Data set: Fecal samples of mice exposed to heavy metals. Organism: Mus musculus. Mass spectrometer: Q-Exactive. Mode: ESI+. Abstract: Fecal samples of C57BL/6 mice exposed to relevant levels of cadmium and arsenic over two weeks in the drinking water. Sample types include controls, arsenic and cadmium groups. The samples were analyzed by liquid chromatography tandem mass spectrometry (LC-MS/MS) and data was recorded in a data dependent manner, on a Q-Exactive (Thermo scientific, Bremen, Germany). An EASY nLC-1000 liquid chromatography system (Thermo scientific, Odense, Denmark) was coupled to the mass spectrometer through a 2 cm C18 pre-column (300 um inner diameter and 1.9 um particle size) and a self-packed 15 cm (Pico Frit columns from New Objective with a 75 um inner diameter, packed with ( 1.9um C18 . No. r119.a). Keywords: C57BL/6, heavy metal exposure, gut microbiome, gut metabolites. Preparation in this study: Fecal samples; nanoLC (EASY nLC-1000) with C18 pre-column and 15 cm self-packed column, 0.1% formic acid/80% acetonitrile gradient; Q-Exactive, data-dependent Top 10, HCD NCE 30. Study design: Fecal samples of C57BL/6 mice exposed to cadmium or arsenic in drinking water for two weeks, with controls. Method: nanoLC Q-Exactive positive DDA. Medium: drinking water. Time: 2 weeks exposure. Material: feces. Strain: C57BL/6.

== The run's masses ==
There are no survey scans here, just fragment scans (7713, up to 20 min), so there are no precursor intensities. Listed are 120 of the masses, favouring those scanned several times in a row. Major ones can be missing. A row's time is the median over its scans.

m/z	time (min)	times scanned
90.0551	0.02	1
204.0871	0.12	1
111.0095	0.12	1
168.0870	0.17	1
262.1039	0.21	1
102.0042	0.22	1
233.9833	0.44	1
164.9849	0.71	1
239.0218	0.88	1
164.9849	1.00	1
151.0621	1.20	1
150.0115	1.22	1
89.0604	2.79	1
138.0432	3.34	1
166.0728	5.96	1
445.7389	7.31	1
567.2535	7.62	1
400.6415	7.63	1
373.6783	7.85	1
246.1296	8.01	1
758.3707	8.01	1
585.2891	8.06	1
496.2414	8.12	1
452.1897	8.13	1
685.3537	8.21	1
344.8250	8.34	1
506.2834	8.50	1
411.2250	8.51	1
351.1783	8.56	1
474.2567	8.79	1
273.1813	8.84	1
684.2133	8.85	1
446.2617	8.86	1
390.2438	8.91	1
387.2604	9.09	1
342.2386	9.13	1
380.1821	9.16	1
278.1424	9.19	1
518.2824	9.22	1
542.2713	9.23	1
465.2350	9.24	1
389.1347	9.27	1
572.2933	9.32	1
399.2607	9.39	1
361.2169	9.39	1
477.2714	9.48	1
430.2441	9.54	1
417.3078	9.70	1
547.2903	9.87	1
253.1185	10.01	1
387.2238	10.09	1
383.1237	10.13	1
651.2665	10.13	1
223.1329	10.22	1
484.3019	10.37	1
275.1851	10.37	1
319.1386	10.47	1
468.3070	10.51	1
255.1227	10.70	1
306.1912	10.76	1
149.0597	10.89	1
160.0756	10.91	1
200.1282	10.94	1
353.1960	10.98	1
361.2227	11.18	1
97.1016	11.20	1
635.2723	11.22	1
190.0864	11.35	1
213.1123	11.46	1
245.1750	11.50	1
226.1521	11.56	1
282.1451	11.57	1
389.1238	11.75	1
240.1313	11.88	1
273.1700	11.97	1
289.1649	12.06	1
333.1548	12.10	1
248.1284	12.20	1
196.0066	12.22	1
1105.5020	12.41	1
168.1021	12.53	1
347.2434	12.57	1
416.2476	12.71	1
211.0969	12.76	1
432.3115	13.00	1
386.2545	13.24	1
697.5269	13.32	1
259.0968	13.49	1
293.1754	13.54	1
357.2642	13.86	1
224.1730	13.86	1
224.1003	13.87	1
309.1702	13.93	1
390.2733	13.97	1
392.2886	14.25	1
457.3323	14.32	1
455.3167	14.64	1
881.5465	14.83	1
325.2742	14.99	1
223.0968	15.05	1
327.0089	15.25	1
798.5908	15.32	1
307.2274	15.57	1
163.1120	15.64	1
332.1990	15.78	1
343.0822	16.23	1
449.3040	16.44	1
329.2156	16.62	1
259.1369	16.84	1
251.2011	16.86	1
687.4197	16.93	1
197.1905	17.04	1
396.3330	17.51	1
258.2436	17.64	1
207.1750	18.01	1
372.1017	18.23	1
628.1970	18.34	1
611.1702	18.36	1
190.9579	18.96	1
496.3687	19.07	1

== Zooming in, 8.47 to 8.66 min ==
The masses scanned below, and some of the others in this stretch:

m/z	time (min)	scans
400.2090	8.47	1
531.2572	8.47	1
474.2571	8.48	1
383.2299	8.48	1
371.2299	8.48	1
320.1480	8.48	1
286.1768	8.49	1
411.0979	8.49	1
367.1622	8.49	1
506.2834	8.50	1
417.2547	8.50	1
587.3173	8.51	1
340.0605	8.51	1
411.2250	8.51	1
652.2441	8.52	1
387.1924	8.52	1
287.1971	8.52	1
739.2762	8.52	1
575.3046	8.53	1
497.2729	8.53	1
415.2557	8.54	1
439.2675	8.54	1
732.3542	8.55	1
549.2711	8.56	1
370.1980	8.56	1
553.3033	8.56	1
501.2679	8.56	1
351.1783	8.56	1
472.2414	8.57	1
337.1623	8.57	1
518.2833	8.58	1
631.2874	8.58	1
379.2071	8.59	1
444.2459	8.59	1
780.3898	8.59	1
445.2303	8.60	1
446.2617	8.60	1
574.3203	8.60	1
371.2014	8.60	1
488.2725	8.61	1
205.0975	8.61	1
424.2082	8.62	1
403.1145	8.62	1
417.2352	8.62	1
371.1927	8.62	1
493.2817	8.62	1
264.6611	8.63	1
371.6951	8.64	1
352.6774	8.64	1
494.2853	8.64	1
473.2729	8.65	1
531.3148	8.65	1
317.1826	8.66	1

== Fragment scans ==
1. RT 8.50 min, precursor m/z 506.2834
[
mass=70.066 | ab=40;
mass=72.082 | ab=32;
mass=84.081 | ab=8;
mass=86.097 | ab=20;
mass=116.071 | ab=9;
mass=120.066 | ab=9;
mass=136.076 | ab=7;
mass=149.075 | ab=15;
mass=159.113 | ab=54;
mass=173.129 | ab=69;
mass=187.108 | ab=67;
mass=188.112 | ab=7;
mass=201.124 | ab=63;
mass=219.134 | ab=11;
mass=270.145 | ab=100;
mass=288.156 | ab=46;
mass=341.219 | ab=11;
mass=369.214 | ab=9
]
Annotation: C21H40N5O9+; most likely C21H39N5O9 as [M+H]+. No structure assigned. Confidence 0.82.
Peaks: 288.156: C12H22N3O5+; 270.145: C12H20N3O4+; 219.134: C9H19N2O4+; 201.124: C9H17N2O3+; 187.108: C8H15N2O3+; 173.129: C8H17N2O2+; 159.113: C7H15N2O2+; 136.076: C8H10NO+; 120.066: C4H10NO3+; 116.071: C5H10NO2+; 86.097: C5H12N+; 84.081: C5H10N+; 72.082: C4H10N+; 70.066: C4H8N+

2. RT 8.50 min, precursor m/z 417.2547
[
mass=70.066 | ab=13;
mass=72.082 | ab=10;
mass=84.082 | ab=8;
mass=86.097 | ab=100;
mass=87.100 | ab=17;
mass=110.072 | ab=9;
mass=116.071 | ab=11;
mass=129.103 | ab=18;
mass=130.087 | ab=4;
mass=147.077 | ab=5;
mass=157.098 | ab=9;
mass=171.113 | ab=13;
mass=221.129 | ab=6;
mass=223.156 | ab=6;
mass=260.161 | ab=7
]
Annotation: Tentative composition C18H34N5O6+. The selected precursor is its M+1 isotope peak. Confidence 0.81.

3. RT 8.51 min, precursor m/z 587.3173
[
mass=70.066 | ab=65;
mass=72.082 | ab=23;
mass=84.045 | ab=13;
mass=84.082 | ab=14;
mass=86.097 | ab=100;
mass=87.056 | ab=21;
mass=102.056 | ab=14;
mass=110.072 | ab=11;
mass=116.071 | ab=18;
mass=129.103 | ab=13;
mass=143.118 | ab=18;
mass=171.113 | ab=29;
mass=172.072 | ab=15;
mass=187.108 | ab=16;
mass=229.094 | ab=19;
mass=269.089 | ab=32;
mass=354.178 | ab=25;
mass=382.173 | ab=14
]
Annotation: Tentative composition C24H43N8O9+. This scan alone may not settle the call. Confidence 0.63.
Peaks: 187.108: C8H15N2O3+; 172.072: C6H10N3O3+; 171.113: C8H15N2O2+; 143.118: C7H15N2O+; 129.103: C6H13N2O+; 116.071: C5H10NO2+; 110.072: C5H8N3+; 102.056: C4H8NO2+; 87.056: C3H7N2O+; 86.097: C5H12N+; 84.082: C5H10N+; 84.045: C4H6NO+; 72.082: C4H10N+; 70.066: C4H8N+

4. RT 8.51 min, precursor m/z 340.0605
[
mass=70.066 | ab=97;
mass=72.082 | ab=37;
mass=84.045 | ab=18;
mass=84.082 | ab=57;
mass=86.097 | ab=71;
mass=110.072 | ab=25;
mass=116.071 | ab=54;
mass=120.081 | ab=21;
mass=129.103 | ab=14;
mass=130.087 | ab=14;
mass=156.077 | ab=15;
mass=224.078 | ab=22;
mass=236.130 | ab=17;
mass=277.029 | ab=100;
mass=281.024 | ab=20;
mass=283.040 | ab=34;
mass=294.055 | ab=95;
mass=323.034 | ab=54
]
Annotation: Tentative composition C13H14N3O6S+. Confidence 0.76.
Peaks: 323.034: C13H11N2O6S+; 294.055: C12H12N3O4S+; 283.040: C11H11N2O5S+; 281.024: C11H9N2O5S+; 277.029: C12H9N2O4S+; 156.077: C6H10N3O2+; 120.081: C8H10N+; 116.071: C5H10NO2+; 110.072: C5H8N3+; 84.082: C5H10N+; 84.045: C4H6NO+; 70.066: C4H8N+

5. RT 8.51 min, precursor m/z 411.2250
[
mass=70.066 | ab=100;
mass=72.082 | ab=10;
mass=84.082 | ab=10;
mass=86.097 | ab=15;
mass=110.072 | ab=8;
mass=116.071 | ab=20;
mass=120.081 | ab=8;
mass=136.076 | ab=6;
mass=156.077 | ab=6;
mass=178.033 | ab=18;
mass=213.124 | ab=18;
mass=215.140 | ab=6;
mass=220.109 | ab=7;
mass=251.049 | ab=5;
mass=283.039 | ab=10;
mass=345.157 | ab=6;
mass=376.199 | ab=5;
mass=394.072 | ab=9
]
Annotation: C19H31N4O6+; most likely C19H30N4O6 as [M+H]+. No structure assigned. Confidence 0.76.
Peaks: 345.157: C17H21N4O4+; 220.109: C11H14N3O2+; 215.140: C10H19N2O3+; 213.124: C10H17N2O3+; 156.077: C6H10N3O2+; 136.076: C8H10NO+; 120.081: C8H10N+; 116.071: C5H10NO2+; 110.072: C5H8N3+; 86.097: C5H12N+; 84.082: C5H10N+; 72.082: C4H10N+; 70.066: C4H8N+

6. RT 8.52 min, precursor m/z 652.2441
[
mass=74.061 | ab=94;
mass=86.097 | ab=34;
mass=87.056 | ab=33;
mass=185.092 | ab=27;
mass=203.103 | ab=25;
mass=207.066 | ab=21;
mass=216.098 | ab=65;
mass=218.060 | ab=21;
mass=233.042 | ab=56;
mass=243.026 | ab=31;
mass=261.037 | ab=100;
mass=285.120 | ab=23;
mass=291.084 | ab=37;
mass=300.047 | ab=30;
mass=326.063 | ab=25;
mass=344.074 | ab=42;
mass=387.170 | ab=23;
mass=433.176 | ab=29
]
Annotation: By mass alone: 87.056 C3H7N2O+, 86.097 C5H12N+, 74.061 C3H8NO+. No confident formula. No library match.

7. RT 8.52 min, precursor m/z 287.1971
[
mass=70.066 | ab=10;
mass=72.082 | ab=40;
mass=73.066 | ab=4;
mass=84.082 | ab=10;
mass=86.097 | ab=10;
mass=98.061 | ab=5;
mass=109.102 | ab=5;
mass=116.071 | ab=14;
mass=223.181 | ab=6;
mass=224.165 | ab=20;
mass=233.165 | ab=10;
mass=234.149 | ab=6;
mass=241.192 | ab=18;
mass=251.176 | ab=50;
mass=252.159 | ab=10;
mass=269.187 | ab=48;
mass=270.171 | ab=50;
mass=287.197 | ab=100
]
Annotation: A weak lead: FA 10:2;O3 amide of putrescine, C14H26N2O4, [M+H]+. Confidence 0.74.
Peaks: 287.197: precursor; 270.171: C14H24NO4+; 269.187: C14H25N2O3+; 251.176: C14H23N2O2+; 241.192: C13H25N2O2+; 234.149: C14H20NO2+; 233.165: C14H21N2O+; 224.165: C13H22NO2+; 223.181: C13H23N2O+; 116.071: C5H10NO2+; 109.102: C8H13+; 98.061: C5H8NO+; 86.097: C5H12N+; 84.082: C5H10N+; 73.066: C4H9O+; 72.082: C4H10N+; 70.066: C4H8N+

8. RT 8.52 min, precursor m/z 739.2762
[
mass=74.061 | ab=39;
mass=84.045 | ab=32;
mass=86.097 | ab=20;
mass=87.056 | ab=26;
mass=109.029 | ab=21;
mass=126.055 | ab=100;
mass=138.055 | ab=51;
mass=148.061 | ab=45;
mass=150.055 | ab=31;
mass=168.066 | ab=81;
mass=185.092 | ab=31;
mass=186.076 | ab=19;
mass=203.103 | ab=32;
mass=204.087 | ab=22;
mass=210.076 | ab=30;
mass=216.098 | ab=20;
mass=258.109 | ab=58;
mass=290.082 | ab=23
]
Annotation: Tentative composition C27H47N8O12S2+. This scan alone may not settle the call. Confidence 0.79.
Peaks: 258.109: C10H16N3O5+; 216.098: C8H14N3O4+; 210.076: C10H12NO4+; 204.087: C8H14NO5+; 203.103: C8H15N2O4+; 186.076: C8H12NO4+; 185.092: C8H13N2O3+; 168.066: C8H10NO3+; 150.055: C8H8NO2+; 148.061: C5H10NO4+; 138.055: C7H8NO2+; 126.055: C6H8NO2+; 109.029: C6H5O2+; 87.056: C3H7N2O+; 86.097: C5H12N+; 84.045: C4H6NO+; 74.061: C3H8NO+

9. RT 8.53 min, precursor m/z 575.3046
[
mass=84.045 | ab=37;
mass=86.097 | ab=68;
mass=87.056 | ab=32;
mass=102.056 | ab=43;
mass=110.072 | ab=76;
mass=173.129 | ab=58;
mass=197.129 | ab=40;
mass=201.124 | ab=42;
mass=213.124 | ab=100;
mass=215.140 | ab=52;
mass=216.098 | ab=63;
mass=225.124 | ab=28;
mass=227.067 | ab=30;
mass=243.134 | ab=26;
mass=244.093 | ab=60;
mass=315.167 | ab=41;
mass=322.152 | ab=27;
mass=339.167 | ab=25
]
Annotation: Tentative composition C24H43N6O10+. Confidence 0.57.
Peaks: 244.093: C9H14N3O5+; 243.134: C11H19N2O4+; 227.067: C9H11N2O5+; 225.124: C11H17N2O3+; 216.098: C8H14N3O4+; 215.140: C10H19N2O3+; 213.124: C10H17N2O3+; 201.124: C9H17N2O3+; 197.129: C10H17N2O2+; 173.129: C8H17N2O2+; 110.072: C5H8N3+; 102.056: C4H8NO2+; 87.056: C3H7N2O+; 86.097: C5H12N+; 84.045: C4H6NO+

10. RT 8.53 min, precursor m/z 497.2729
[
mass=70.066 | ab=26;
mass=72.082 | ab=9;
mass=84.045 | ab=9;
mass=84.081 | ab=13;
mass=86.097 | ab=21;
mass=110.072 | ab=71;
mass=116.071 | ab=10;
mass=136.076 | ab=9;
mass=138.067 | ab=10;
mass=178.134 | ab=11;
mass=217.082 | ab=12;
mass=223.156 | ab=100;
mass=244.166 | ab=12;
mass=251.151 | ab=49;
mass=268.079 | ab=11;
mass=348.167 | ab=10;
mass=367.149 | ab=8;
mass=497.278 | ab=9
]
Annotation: C22H37N6O7+; most likely C22H36N6O7 as [M+H]+. No structure assigned. Confidence 0.99. Likely class: Polypeptides.
Peaks: 497.278: precursor; 348.167: C16H22N5O4+; 244.166: C11H22N3O3+; 217.082: C8H13N2O5+; 178.134: C10H16N3+; 138.067: C6H8N3O+; 136.076: C8H10NO+; 116.071: C5H10NO2+; 110.072: C5H8N3+; 86.097: C5H12N+; 84.081: C5H10N+; 84.045: C4H6NO+; 72.082: C4H10N+; 70.066: C4H8N+

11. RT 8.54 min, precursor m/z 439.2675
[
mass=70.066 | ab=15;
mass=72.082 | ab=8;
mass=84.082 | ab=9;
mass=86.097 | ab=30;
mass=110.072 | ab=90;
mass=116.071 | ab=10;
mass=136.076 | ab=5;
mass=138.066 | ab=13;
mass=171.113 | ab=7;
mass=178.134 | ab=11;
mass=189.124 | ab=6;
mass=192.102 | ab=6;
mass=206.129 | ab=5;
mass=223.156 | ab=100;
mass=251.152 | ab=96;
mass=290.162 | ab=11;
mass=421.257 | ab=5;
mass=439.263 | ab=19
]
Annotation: C20H35N6O5+; most likely C20H34N6O5 as [M+H]+. No structure assigned. Confidence 0.97. Likely class: Polypeptides.
Peaks: 421.257: C20H33N6O4+; 290.162: C14H20N5O2+; 251.152: C12H19N4O2+; 206.129: C11H16N3O+; 192.102: C11H14NO2+; 189.124: C8H17N2O3+; 178.134: C10H16N3+; 171.113: C8H15N2O2+; 138.066: C6H8N3O+; 136.076: C8H10NO+; 116.071: C5H10NO2+; 110.072: C5H8N3+; 86.097: C5H12N+; 84.082: C5H10N+; 72.082: C4H10N+; 70.066: C4H8N+

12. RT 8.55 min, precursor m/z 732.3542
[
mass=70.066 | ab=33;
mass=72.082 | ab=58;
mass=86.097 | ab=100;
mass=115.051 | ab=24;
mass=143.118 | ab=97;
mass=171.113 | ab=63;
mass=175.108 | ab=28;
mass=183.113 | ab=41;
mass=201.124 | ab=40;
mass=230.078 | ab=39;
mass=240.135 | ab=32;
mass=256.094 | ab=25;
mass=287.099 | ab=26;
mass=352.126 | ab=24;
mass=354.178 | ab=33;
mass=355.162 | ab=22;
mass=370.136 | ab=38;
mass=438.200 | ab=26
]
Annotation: By mass alone: 115.051 C4H7N2O2+, 86.097 C5H12N+, 72.082 C4H10N+, 70.066 C4H8N+. No confident formula. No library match.

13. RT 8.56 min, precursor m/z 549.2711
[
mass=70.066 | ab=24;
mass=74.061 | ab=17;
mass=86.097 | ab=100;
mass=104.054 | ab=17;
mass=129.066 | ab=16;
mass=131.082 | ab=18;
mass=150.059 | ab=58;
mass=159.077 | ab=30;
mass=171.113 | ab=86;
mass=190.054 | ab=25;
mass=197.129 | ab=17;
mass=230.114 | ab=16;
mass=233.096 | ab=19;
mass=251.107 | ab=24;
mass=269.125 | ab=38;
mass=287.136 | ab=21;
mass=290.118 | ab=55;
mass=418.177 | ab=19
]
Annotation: By mass alone: 159.077 C6H11N2O3+, 131.082 C5H11N2O2+, 129.066 C5H9N2O2+, 86.097 C5H12N+, 74.061 C3H8NO+, 70.066 C4H8N+. No confident formula. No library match.

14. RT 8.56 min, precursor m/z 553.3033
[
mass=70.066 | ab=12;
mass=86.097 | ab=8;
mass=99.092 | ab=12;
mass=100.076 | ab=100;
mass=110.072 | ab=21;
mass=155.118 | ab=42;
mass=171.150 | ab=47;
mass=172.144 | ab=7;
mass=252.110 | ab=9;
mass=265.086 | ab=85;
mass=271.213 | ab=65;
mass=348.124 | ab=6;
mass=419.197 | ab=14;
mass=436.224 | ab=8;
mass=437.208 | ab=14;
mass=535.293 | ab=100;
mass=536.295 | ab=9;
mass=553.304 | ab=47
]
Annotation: Losses from the precursor: H2O to 535.293. By mass alone: 110.072 C5H8N3+, 100.076 C5H10NO+, 99.092 C5H11N2+, 86.097 C5H12N+, 70.066 C4H8N+. Ranked ion formulas (unconfirmed): C30H41N4O6+, score 0.48. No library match.

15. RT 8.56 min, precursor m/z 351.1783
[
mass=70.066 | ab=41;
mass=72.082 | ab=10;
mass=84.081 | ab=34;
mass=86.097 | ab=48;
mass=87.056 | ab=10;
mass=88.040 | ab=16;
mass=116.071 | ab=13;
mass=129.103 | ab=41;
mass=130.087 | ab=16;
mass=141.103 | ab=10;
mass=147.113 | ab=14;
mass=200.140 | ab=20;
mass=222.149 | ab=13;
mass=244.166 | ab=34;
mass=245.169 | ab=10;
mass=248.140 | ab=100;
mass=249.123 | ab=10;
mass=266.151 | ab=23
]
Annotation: By mass alone: 147.113 C6H15N2O2+, 116.071 C5H10NO2+, 88.040 C3H6NO2+, 87.056 C3H7N2O+, 86.097 C5H12N+, 84.081 C5H10N+, 72.082 C4H10N+, 70.066 C4H8N+. Ranked ion formulas (unconfirmed): C15H23N6O4+, score 0.18. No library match.

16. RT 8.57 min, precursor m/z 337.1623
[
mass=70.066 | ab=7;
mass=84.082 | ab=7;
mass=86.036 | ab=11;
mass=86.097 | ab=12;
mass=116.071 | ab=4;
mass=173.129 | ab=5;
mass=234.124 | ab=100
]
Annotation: Reads as metal adduct ion. Confidence 0.54.

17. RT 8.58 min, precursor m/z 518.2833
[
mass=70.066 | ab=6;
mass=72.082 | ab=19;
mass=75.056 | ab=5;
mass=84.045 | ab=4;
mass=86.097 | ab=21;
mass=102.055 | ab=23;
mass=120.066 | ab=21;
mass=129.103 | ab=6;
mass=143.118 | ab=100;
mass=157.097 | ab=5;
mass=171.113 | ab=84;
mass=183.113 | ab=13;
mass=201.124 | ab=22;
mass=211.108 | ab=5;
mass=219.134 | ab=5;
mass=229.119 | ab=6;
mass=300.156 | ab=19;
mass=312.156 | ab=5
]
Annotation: C22H40N5O9+; most likely C22H39N5O9 as [M+H]+. No structure assigned. Confidence 0.99. Likely class: Carboxylic acids and derivatives.
Peaks: 312.156: C14H22N3O5+; 300.156: C13H22N3O5+; 229.119: C10H17N2O4+; 219.134: C9H19N2O4+; 211.108: C10H15N2O3+; 201.124: C9H17N2O3+; 183.113: C9H15N2O2+; 171.113: C8H15N2O2+; 157.097: C7H13N2O2+; 143.118: C7H15N2O+; 129.103: C6H13N2O+; 120.066: C4H10NO3+; 102.055: C4H8NO2+; 86.097: C5H12N+; 84.045: C4H6NO+; 75.056: C2H7N2O+; 72.082: C4H10N+; 70.066: C4H8N+

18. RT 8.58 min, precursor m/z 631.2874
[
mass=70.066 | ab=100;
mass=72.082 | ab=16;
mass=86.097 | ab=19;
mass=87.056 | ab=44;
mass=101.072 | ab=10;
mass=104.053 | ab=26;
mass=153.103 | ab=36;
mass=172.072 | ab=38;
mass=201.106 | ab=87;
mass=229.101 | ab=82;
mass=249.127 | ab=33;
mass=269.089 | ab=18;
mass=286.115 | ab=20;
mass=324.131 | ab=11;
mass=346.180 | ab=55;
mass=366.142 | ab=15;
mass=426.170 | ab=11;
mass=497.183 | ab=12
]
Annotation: By mass alone: 172.072 C6H10N3O3+, 101.072 C4H9N2O+, 87.056 C3H7N2O+, 86.097 C5H12N+, 72.082 C4H10N+, 70.066 C4H8N+. No confident formula. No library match.

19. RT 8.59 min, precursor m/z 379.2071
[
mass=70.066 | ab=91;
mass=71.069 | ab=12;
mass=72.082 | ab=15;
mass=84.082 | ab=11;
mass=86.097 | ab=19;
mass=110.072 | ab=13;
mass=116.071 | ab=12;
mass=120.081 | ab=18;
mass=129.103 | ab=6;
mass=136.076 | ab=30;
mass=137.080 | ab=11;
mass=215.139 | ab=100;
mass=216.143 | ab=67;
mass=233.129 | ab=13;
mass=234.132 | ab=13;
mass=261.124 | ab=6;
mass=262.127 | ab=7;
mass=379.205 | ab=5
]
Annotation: By mass alone: 120.081 C8H10N+, 116.071 C5H10NO2+, 110.072 C5H8N3+, 86.097 C5H12N+, 84.082 C5H10N+, 72.082 C4H10N+, 70.066 C4H8N+. No confident formula. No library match.

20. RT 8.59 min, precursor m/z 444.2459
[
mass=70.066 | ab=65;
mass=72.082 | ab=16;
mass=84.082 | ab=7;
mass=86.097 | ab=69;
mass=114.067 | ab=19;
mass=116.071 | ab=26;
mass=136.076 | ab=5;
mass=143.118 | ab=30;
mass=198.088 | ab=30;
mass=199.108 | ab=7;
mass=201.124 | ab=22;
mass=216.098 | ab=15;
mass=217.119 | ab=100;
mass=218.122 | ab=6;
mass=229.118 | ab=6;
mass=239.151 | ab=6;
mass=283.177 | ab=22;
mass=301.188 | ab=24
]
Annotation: C19H34N5O7+; most likely C19H33N5O7 as [M+H]+. No structure assigned. Confidence 0.75.
Peaks: 301.188: C13H25N4O4+; 217.119: C9H17N2O4+; 216.098: C8H14N3O4+; 201.124: C9H17N2O3+; 199.108: C9H15N2O3+; 198.088: C8H12N3O3+; 143.118: C7H15N2O+; 136.076: C8H10NO+; 116.071: C5H10NO2+; 114.067: C4H8N3O+; 86.097: C5H12N+; 84.082: C5H10N+; 72.082: C4H10N+; 70.066: C4H8N+

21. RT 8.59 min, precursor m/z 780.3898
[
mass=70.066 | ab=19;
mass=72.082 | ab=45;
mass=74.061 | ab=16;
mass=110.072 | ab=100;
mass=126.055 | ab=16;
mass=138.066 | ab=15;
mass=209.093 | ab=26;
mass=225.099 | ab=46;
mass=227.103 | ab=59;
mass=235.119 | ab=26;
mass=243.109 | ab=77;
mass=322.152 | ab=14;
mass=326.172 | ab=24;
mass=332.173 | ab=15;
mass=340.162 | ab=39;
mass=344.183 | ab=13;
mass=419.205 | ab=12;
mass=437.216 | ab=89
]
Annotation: Tentative composition C34H54N9O12+. Confidence 0.69.
Chance of each structure for C34H53N9O12 [M+H]+: CC(=O)NC(C(=O)NC(C(=O)NC(C(=O)N1CCCC1C(=O)N1CCCC1C(=O)NC(Cc1cnc[nH]1)C(=O)NC(CO)C(=O)O)C(C)C)C(C)O)C(C)O (in silico): 0.16; none of these: 0.84
Peaks: 344.183: C15H26N3O6+; 326.172: C15H24N3O5+; 227.103: C10H15N2O4+; 209.093: C10H13N2O3+; 138.066: C6H8N3O+; 126.055: C6H8NO2+; 110.072: C5H8N3+; 74.061: C3H8NO+; 72.082: C4H10N+; 70.066: C4H8N+

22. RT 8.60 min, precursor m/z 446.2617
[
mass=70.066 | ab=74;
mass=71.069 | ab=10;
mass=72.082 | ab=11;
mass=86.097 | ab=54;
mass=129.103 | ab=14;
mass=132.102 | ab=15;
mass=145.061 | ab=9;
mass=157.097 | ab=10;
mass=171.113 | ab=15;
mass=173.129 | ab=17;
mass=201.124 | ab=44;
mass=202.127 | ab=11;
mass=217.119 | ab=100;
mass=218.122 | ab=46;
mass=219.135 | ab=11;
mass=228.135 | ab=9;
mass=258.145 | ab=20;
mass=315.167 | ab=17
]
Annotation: Tentative composition C19H36N5O7+. Confidence 0.59.
Chance of each structure for C19H35N5O7 [M+H]+: CC(O)C(N)C(=O)NC(CCCCN)C(=O)N1CCCC1C(=O)NC(C(=O)O)C(C)O (in silico): 0.11; none of these: 0.89
Peaks: 315.167: C13H23N4O5+; 258.145: C11H20N3O4+; 228.135: C10H18N3O3+; 219.135: C9H19N2O4+; 217.119: C9H17N2O4+; 201.124: C9H17N2O3+; 173.129: C8H17N2O2+; 171.113: C8H15N2O2+; 157.097: C7H13N2O2+; 145.061: C5H9N2O3+; 132.102: C6H14NO2+; 129.103: C6H13N2O+; 86.097: C5H12N+; 72.082: C4H10N+; 70.066: C4H8N+

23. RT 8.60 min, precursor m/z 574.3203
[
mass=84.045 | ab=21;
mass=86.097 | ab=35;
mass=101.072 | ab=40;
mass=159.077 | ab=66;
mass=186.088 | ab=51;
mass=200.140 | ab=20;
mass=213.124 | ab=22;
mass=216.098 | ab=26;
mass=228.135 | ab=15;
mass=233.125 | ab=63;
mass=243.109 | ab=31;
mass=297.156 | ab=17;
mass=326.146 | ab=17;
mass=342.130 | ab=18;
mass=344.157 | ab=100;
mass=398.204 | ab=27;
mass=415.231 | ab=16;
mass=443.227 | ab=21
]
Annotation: C24H44N7O9+; most likely C24H43N7O9 as [M+H]+. No structure assigned. Confidence 0.99.
Peaks: 443.227: C18H31N6O7+; 415.231: C17H31N6O6+; 398.204: C17H28N5O6+; 344.157: C13H22N5O6+; 342.130: C14H20N3O7+; 233.125: C8H17N4O4+; 228.135: C10H18N3O3+; 216.098: C8H14N3O4+; 213.124: C10H17N2O3+; 200.140: C9H18N3O2+; 186.088: C7H12N3O3+; 159.077: C6H11N2O3+; 101.072: C4H9N2O+; 86.097: C5H12N+; 84.045: C4H6NO+

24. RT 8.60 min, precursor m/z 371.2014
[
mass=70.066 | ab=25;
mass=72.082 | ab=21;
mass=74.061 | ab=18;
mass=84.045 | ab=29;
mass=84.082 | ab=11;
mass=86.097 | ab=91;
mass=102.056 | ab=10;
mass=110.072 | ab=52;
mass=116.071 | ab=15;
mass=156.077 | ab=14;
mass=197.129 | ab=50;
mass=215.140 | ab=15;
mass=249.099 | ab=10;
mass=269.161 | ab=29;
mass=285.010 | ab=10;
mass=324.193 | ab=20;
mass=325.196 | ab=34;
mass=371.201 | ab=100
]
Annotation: Losses from the precursor: CH2O2 to 325.196. By mass alone: 156.077 C6H10N3O2+, 116.071 C5H10NO2+, 110.072 C5H8N3+, 102.056 C4H8NO2+, 86.097 C5H12N+, 84.082 C5H10N+, 84.045 C4H6NO+, 74.061 C3H8NO+, 72.082 C4H10N+, 70.066 C4H8N+. No confident formula. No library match.

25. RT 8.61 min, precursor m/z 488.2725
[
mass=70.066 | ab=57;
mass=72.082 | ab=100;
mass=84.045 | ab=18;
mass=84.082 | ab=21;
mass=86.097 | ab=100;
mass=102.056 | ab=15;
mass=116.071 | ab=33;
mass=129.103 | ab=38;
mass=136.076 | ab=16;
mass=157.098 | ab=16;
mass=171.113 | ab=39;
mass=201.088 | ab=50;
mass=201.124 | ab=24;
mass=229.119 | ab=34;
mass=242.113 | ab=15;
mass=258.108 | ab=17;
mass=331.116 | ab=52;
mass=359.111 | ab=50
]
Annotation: C21H38N5O8+; most likely C21H37N5O8 as [M+H]+. No structure assigned. This scan alone may not settle the call. Confidence 0.92.
Peaks: 331.116: C13H19N2O8+; 229.119: C10H17N2O4+; 201.124: C9H17N2O3+; 201.088: C8H13N2O4+; 171.113: C8H15N2O2+; 157.098: C7H13N2O2+; 136.076: C8H10NO+; 129.103: C6H13N2O+; 116.071: C5H10NO2+; 102.056: C4H8NO2+; 86.097: C5H12N+; 84.082: C5H10N+; 84.045: C4H6NO+; 72.082: C4H10N+; 70.066: C4H8N+

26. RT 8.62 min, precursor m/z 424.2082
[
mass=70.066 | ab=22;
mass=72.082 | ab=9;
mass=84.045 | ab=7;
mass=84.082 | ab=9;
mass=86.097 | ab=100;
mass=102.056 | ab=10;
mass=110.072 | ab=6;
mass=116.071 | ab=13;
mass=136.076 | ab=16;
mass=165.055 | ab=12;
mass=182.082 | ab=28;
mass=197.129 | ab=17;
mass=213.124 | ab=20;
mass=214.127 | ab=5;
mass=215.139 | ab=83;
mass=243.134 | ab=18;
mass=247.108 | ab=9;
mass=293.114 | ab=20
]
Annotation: [M+H]+ of C20H29N3O7; a weak lead is Glu-Leu-Tyr, CC(C)CC(NC(=O)C(N)CCC(=O)O)C(=O)NC(Cc1ccc(O)cc1)C(=O)O or something close to it. Confidence 0.52. Likely class: Polypeptides.
Chance of each structure for C20H29N3O7 [M+H]+: Glu-Leu-Tyr, CC(C)CC(NC(=O)C(N)CCC(=O)O)C(=O)NC(Cc1ccc(O)cc1)C(=O)O: 0.07; Leu-Glu-Tyr, CC(C)CC(N)C(=O)NC(CCC(=O)O)C(=O)NC(Cc1ccc(O)cc1)C(=O)O: 0.05; Glu-Ile-Tyr, CCC(C)C(NC(=O)C(N)CCC(=O)O)C(=O)NC(Cc1ccc(O)cc1)C(=O)O: 0.04; Ile-Glu-Tyr, CCC(C)C(N)C(=O)NC(CCC(=O)O)C(=O)NC(Cc1ccc(O)cc1)C(=O)O: 0.03; none of these: 0.81
Peaks: 293.114: C14H17N2O5+; 247.108: C13H15N2O3+; 243.134: C11H19N2O4+; 215.139: C10H19N2O3+; 213.124: C10H17N2O3+; 197.129: C10H17N2O2+; 182.082: C9H12NO3+; 165.055: C9H9O3+; 136.076: C8H10NO+; 116.071: C5H10NO2+; 110.072: C5H8N3+; 102.056: C4H8NO2+; 86.097: C5H12N+; 84.082: C5H10N+; 84.045: C4H6NO+; 72.082: C4H10N+; 70.066: C4H8N+

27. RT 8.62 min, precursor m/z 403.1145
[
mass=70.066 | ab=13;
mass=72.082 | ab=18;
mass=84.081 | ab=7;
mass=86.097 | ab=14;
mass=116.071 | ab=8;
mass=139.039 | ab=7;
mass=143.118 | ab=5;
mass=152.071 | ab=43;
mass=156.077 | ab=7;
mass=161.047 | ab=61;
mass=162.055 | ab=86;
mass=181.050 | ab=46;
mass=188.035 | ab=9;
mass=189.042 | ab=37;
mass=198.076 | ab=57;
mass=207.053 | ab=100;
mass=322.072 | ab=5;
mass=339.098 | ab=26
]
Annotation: C19H19N2O8+ fits the precursor's mass; [M+H]+ of C19H18N2O8. Structure not assigned.
Peaks: 339.098: C18H15N2O5+; 322.072: C18H12NO5+; 207.053: C10H9NO4+•; 198.076: C9H12NO4+; 189.042: C10H7NO3+•; 188.035: C10H6NO3+; 181.050: C9H9O4+; 162.055: C9H8NO2+; 161.047: C9H7NO2+•; 152.071: C8H10NO2+; 139.039: C7H7O3+; 116.071: C5H10NO2+; 86.097: C5H12N+; 84.081: C5H10N+; 72.082: C4H10N+; 70.066: C4H8N+

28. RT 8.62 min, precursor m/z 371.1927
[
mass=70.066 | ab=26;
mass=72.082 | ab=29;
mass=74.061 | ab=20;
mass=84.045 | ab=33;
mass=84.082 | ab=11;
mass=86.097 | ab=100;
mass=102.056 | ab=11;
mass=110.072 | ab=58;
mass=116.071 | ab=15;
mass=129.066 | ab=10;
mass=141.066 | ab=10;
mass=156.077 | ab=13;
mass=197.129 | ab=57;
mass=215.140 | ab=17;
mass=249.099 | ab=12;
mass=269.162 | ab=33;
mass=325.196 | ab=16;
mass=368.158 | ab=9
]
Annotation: Tentative composition C16H27N4O6+. Confidence 0.57.
Peaks: 269.162: C12H21N4O3+; 215.140: C10H19N2O3+; 197.129: C10H17N2O2+; 156.077: C6H10N3O2+; 141.066: C6H9N2O2+; 129.066: C5H9N2O2+; 116.071: C5H10NO2+; 110.072: C5H8N3+; 102.056: C4H8NO2+; 86.097: C5H12N+; 84.082: C5H10N+; 84.045: C4H6NO+; 74.061: C3H8NO+; 72.082: C4H10N+; 70.066: C4H8N+

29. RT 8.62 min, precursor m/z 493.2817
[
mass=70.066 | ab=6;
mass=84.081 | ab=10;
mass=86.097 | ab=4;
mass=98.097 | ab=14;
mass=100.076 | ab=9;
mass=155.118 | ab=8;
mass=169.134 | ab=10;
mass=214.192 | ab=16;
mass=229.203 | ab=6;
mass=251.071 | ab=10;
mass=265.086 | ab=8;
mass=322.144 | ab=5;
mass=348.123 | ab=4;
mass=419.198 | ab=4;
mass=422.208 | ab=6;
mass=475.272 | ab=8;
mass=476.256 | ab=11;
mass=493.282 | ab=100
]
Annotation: C28H37N4O4+; most likely C28H36N4O4 as [M+H]+. No structure assigned. Confidence 0.96.
Chance of each structure for C28H36N4O4 [M+H]+: O=C1C2c3cc(ccc3OC2c2ccc(O)cc2)C2CC(O)=NCCCN1CCCCNCCCN2: 0.23; O=C1CC2NCCCNCCCCN(CCCN1)C(=O)C=Cc1ccc(O)c(c1)Oc1ccc2cc1: 0.17; O=C1CC2NCCCCNCCCN(CCCN1)C(=O)C1c3cc2ccc3OC1c1ccc(O)cc1: 0.05; O=C1CC2NCCCNCCCCN(CCCN1)C(=O)C1c3c(cccc32)OC1c1ccc(O)cc1: 0.04; none of these: 0.51
Peaks: 493.282: precursor; 476.256: C28H34N3O4+; 475.272: C28H35N4O3+; 422.208: C24H28N3O4+; 419.198: C25H27N2O4+; 322.144: C20H20NO3+; 265.086: C17H13O3+; 251.071: C16H11O3+; 229.203: C11H25N4O+; 214.192: C11H24N3O+; 169.134: C9H17N2O+; 155.118: C8H15N2O+; 100.076: C5H10NO+; 98.097: C6H12N+; 86.097: C5H12N+; 84.081: C5H10N+; 70.066: C4H8N+

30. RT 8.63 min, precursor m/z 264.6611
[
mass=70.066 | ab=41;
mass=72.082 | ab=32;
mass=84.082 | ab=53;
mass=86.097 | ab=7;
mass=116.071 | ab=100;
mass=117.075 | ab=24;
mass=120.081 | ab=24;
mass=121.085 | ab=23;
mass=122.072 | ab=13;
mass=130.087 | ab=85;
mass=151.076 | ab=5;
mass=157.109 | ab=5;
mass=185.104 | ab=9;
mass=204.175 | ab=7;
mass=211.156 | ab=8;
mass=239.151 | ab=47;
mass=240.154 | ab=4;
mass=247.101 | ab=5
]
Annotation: No confident formula. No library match.

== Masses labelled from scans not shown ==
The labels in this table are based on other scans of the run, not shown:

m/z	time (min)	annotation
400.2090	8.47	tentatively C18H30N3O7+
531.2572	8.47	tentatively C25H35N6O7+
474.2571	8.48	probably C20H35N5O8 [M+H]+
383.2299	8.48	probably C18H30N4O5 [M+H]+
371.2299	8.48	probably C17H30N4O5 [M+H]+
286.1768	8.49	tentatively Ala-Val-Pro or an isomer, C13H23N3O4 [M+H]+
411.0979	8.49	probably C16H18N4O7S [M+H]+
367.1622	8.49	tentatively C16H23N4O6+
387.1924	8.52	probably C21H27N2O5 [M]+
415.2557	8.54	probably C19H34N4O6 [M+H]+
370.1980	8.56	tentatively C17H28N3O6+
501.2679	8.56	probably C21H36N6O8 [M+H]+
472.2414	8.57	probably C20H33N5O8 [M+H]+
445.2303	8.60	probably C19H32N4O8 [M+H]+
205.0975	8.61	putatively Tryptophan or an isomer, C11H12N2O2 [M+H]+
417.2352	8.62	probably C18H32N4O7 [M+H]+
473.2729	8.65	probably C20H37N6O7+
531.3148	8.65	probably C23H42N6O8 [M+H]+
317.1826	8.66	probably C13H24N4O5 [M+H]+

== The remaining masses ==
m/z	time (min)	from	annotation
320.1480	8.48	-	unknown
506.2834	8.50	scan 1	probably C21H39N5O9 [M+H]+
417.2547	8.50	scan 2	perhaps an isotope peak of C18H34N5O6+
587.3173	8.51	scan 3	tentatively C24H43N8O9+
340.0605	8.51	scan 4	tentatively C13H14N3O6S+
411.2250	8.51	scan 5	probably C19H30N4O6 [M+H]+
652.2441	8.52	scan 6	unknown
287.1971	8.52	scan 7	tentatively FA 10:2;O3 amide of putrescine, C14H26N2O4 [M+H]+
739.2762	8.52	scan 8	tentatively C27H47N8O12S2+
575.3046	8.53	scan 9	tentatively C24H43N6O10+
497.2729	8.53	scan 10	probably C22H36N6O7 [M+H]+
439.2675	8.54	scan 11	probably C20H34N6O5 [M+H]+
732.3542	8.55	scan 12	unknown
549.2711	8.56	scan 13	unknown
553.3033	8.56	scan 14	unknown
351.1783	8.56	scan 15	unknown
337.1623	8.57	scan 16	probably a metal adduct ion
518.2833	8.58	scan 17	probably C22H39N5O9 [M+H]+
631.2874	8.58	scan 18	unknown
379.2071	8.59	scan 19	unknown
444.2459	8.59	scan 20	probably C19H33N5O7 [M+H]+
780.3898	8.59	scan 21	tentatively C34H54N9O12+
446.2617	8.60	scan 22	tentatively C19H36N5O7+
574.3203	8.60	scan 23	probably C24H43N7O9 [M+H]+
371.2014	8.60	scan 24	unknown
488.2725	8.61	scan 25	probably C21H37N5O8 [M+H]+
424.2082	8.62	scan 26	tentatively Glu-Leu-Tyr or an isomer, C20H29N3O7 [M+H]+
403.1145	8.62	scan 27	probably C19H18N2O8 [M+H]+
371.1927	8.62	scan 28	tentatively C16H27N4O6+
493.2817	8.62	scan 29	probably C28H36N4O4 [M+H]+
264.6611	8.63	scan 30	unknown
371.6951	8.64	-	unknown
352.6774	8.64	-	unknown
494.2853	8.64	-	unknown